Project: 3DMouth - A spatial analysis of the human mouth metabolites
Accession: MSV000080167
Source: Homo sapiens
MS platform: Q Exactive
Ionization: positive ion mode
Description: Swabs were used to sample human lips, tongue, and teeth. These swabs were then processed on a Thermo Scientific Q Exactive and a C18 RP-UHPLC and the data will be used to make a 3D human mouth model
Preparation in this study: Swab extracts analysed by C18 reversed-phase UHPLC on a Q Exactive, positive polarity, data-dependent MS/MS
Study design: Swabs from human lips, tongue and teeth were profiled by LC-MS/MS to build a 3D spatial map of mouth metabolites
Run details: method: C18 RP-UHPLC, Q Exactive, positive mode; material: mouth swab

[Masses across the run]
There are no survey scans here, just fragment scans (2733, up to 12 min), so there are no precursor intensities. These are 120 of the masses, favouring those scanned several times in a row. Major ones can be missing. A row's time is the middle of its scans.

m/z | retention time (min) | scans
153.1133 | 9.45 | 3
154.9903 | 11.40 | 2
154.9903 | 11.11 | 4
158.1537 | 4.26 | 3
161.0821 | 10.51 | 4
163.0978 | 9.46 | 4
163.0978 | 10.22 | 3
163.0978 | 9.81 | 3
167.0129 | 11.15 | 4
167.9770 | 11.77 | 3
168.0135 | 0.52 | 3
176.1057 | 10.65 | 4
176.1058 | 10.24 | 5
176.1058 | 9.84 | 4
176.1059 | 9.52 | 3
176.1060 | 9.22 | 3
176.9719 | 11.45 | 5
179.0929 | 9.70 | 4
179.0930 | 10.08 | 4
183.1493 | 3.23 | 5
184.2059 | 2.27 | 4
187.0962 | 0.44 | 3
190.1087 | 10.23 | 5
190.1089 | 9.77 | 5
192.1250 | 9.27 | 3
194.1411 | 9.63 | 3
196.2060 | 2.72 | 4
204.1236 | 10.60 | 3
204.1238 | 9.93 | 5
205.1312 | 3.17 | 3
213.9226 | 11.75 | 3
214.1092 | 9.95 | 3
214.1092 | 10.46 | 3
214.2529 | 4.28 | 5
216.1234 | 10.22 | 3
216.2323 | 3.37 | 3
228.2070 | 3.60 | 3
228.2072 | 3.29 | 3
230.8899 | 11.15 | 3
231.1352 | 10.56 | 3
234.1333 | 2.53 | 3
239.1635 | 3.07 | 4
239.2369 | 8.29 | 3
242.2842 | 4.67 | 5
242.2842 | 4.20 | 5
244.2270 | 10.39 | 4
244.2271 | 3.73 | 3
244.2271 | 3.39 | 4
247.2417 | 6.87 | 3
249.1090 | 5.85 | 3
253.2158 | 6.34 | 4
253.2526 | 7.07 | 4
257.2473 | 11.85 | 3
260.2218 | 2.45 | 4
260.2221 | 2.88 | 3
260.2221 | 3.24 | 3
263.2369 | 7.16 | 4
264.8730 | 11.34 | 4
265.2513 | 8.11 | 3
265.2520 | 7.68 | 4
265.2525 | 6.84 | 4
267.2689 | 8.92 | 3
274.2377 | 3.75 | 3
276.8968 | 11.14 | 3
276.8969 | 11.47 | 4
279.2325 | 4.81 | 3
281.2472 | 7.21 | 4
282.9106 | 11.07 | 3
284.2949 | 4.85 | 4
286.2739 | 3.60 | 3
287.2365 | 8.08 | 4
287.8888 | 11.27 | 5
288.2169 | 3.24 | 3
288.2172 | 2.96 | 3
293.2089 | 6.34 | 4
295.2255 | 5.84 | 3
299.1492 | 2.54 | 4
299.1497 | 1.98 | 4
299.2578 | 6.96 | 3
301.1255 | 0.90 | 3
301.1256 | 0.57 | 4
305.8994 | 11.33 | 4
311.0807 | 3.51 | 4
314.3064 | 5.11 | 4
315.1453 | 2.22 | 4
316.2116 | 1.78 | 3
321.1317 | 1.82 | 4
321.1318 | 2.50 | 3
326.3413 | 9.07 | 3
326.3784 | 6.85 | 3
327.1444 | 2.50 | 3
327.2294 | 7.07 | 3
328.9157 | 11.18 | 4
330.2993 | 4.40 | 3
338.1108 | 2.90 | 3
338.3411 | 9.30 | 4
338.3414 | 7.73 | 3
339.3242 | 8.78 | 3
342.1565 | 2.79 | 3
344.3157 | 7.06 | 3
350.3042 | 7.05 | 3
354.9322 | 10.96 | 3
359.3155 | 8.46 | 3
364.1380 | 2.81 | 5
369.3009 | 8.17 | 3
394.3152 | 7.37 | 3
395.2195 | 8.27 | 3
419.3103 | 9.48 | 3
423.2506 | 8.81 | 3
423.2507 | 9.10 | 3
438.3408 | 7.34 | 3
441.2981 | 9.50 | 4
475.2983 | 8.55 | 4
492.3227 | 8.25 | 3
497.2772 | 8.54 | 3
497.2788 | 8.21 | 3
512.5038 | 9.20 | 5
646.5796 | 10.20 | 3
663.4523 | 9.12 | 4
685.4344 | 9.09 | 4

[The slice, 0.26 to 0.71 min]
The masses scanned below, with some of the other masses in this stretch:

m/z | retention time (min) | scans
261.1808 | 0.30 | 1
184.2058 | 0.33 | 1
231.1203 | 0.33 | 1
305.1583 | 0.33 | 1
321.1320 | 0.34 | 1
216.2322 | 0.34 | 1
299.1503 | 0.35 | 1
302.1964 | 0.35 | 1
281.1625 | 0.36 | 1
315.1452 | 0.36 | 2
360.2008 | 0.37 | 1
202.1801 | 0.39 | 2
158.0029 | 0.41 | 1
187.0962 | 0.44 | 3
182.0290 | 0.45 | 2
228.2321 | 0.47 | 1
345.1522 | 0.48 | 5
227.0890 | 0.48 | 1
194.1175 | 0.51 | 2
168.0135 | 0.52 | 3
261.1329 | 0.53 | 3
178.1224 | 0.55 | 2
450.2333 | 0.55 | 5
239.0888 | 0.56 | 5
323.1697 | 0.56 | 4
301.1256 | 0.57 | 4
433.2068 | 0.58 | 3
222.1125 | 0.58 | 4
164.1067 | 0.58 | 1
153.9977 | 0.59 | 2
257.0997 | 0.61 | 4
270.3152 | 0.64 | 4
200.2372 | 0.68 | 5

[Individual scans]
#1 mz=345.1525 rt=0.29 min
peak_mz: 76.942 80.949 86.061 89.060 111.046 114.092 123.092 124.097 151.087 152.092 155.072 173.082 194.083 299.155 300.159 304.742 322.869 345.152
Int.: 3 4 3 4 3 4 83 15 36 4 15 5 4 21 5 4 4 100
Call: Composition C14H26NaO8+; not identified further. This ion alone may not settle the call. Some main peaks are unassigned, so the spectrum may be mixed.

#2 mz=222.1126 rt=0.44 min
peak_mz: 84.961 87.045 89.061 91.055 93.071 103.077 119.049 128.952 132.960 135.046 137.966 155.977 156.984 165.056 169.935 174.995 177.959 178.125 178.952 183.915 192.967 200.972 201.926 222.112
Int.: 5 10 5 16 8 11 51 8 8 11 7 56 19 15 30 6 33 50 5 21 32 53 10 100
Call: Precursor loses C5H7NO3 to 93.071. Tentative composition C12H16NO3+. This scan alone may not settle the call.

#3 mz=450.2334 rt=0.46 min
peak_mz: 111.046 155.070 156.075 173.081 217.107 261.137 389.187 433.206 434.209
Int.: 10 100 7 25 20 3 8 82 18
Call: Precursor loses NH3 to 433.206. Likely 1,4,7,14,17,20-hexaoxacyclohexacosane-8,13,21,26-tetrone, O=C1CCCCC(=O)OCCOCCOC(=O)CCCCC(=O)OCCOCCO1 (C20H32O10, [M+NH4]+). Likely class: Carboxylic acids and derivatives.
Chance of each structure for C20H32O10 [M+NH4]+:
  1,4,7,14,17,20-hexaoxacyclohexacosane-8,13,21,26-tetrone, O=C1CCCCC(=O)OCCOCCOC(=O)CCCCC(=O)OCCOCCO1: 0.73
  none of these: 0.27

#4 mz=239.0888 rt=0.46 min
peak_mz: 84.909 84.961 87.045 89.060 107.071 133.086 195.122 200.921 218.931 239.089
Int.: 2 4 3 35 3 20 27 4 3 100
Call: Tentatively Lactone G (AA-DEG), O=C1CCCCC(=O)OCCOCCO1 (C10H16O5, [M+Na]+). This ion alone may not settle the call.

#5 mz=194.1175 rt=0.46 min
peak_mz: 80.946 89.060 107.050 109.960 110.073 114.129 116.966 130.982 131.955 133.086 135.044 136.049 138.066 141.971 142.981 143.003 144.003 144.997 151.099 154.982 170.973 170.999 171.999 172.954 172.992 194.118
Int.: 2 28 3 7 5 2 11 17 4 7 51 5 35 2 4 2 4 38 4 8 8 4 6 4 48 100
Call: Precursor loses C3H9N to 135.044. Tentative composition C11H16NO2+.

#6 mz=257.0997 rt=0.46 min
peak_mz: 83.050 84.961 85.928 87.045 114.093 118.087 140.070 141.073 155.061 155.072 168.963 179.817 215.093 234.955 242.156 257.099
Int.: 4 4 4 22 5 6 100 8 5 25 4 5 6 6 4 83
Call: Composition C10H18NaO6+; not identified further. This ion alone may not settle the call. Some main peaks are unassigned, so the spectrum may be mixed.

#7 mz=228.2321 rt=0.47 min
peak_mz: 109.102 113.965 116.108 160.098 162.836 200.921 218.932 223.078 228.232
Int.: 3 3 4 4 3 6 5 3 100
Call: Assigned product ions: 116.108 C6H14NO+, 109.102 C8H13+. Tentative composition C14H30NO+.

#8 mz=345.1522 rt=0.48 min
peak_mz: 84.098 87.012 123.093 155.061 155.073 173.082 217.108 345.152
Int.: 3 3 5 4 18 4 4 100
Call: Composition C14H26NaO8+; not identified further. This ion alone may not settle the call.

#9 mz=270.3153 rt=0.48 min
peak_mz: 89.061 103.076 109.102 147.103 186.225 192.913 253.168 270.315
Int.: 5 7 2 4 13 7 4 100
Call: Tentative composition C18H40N+.

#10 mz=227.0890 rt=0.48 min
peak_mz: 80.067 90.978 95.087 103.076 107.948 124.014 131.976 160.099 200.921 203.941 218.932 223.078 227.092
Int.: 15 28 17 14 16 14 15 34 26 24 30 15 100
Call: Likely inorganic or metal-containing ion. This scan alone may not settle the call.

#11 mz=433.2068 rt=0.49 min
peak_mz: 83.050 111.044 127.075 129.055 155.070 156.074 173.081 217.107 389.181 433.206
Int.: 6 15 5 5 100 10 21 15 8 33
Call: Assigned ions: 389.181 C18H29O9+, 217.107 C10H17O5+, 173.081 C8H13O4+, 155.070 C8H11O3+, 111.044 C6H7O2+, 83.050 C5H7O+. Tentatively 1,4,7,14,17,20-hexaoxacyclohexacosane-8,13,21,26-tetrone, O=C1CCCCC(=O)OCCOCCOC(=O)CCCCC(=O)OCCOCCO1 (C20H32O10, [M+H]+).
Chance of each structure for C20H32O10 [M+H]+:
  1,4,7,14,17,20-hexaoxacyclohexacosane-8,13,21,26-tetrone, O=C1CCCCC(=O)OCCOCCOC(=O)CCCCC(=O)OCCOCCO1: 0.67
  none of these: 0.33

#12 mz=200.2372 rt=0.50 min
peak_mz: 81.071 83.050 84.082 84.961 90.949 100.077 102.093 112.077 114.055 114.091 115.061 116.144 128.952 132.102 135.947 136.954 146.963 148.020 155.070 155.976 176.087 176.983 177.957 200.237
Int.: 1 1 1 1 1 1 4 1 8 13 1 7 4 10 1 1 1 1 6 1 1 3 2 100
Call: Composition C13H30N+; not identified further.

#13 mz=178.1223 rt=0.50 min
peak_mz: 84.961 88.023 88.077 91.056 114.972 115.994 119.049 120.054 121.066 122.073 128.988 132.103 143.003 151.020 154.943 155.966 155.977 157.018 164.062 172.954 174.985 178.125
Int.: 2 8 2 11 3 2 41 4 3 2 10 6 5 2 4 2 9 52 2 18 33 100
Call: Precursor loses C3H9N to 119.049. Tentative composition C11H16NO+. This scan alone may not settle the call.

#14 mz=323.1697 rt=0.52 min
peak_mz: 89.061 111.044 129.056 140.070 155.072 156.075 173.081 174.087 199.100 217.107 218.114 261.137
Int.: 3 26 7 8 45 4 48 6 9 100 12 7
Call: Fragment formulas: 217.107 C10H17O5+, 173.081 C8H13O4+, 155.072 C8H11O3+, 111.044 C6H7O2+. Likely bis[2-(2-hydroxyethoxy)ethyl] hexanedioate, O=C(CCCCC(=O)OCCOCCO)OCCOCCO (C14H26O8, [M+H]+). Likely class: Fatty Acyls.
Chance of each structure for C14H26O8 [M+H]+:
  bis[2-(2-hydroxyethoxy)ethyl] hexanedioate, O=C(CCCCC(=O)OCCOCCO)OCCOCCO: 0.74
  none of these: 0.26

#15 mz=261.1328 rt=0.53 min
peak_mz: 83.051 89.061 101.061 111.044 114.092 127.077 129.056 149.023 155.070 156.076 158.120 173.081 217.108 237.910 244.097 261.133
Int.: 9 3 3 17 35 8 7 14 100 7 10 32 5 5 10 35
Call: Probably not a sample metabolite as such: magnesium adduct ion, MgC12H19N3O2+.

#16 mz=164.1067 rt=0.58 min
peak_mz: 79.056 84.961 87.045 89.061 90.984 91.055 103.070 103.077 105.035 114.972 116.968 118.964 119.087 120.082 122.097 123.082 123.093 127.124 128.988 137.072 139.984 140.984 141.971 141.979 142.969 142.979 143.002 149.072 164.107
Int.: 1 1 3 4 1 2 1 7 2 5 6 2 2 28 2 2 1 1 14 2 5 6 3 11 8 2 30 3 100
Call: Fragments with one fitting formula: 120.082 C8H10N+, 119.087 C9H11+, 103.077 C5H11O2+, 91.055 C7H7+, 89.061 C4H9O2+. Often a marker: 120.082 (phenylalanine immonium); isomers are possible.

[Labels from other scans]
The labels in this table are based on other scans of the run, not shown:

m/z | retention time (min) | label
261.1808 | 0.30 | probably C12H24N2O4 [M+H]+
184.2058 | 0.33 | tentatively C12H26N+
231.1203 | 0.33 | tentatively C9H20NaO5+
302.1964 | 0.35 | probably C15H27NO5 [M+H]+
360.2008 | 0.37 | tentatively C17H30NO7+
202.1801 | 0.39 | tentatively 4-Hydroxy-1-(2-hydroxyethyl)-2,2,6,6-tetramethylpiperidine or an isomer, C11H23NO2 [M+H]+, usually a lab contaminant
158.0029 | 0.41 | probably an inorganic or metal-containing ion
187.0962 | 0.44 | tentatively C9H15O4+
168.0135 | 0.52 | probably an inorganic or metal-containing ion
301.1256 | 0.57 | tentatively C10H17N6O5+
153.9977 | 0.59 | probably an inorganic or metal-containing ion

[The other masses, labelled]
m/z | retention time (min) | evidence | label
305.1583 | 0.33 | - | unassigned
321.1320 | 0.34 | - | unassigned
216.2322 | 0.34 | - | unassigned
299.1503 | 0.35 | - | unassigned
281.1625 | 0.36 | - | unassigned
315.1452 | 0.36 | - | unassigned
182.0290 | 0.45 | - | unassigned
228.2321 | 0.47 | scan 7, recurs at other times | tentatively C14H30NO+ (perhaps background, or a peak's tail)
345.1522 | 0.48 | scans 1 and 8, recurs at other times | probably C14H26NaO8+ (the spectrum may be mixed) (perhaps background, or a peak's tail)
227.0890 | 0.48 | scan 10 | probably an inorganic or metal-containing ion
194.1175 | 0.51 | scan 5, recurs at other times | tentatively C11H16NO2+ (perhaps background, or a peak's tail)
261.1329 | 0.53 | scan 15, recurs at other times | probably a magnesium adduct ion (perhaps background, or a peak's tail)
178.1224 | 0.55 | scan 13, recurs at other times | tentatively C11H16NO+ (perhaps background, or a peak's tail)
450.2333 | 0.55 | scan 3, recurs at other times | likely 1,4,7,14,17,20-hexaoxacyclohexacosane-8,13,21,26-tetrone, C20H32O10 [M+NH4]+, usually a lab contaminant (perhaps background, or a peak's tail)
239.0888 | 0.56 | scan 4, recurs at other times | tentatively Lactone G (AA-DEG), C10H16O5 [M+Na]+, usually a lab contaminant (perhaps background, or a peak's tail)
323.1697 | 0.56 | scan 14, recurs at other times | likely bis[2-(2-hydroxyethoxy)ethyl] hexanedioate, C14H26O8 [M+H]+, usually a lab contaminant (perhaps background, or a peak's tail)
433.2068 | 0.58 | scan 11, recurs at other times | tentatively 1,4,7,14,17,20-hexaoxacyclohexacosane-8,13,21,26-tetrone, C20H32O10 [M+H]+, usually a lab contaminant (perhaps background, or a peak's tail)
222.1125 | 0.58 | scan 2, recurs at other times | tentatively C12H16NO3+ (perhaps background, or a peak's tail)
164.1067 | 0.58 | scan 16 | unassigned
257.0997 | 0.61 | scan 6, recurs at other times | probably C10H18NaO6+ (the spectrum may be mixed) (perhaps background, or a peak's tail)
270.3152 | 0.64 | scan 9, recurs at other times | tentatively C18H40N+ (perhaps background, or a peak's tail)
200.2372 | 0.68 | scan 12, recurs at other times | probably C13H30N+ (perhaps background, or a peak's tail)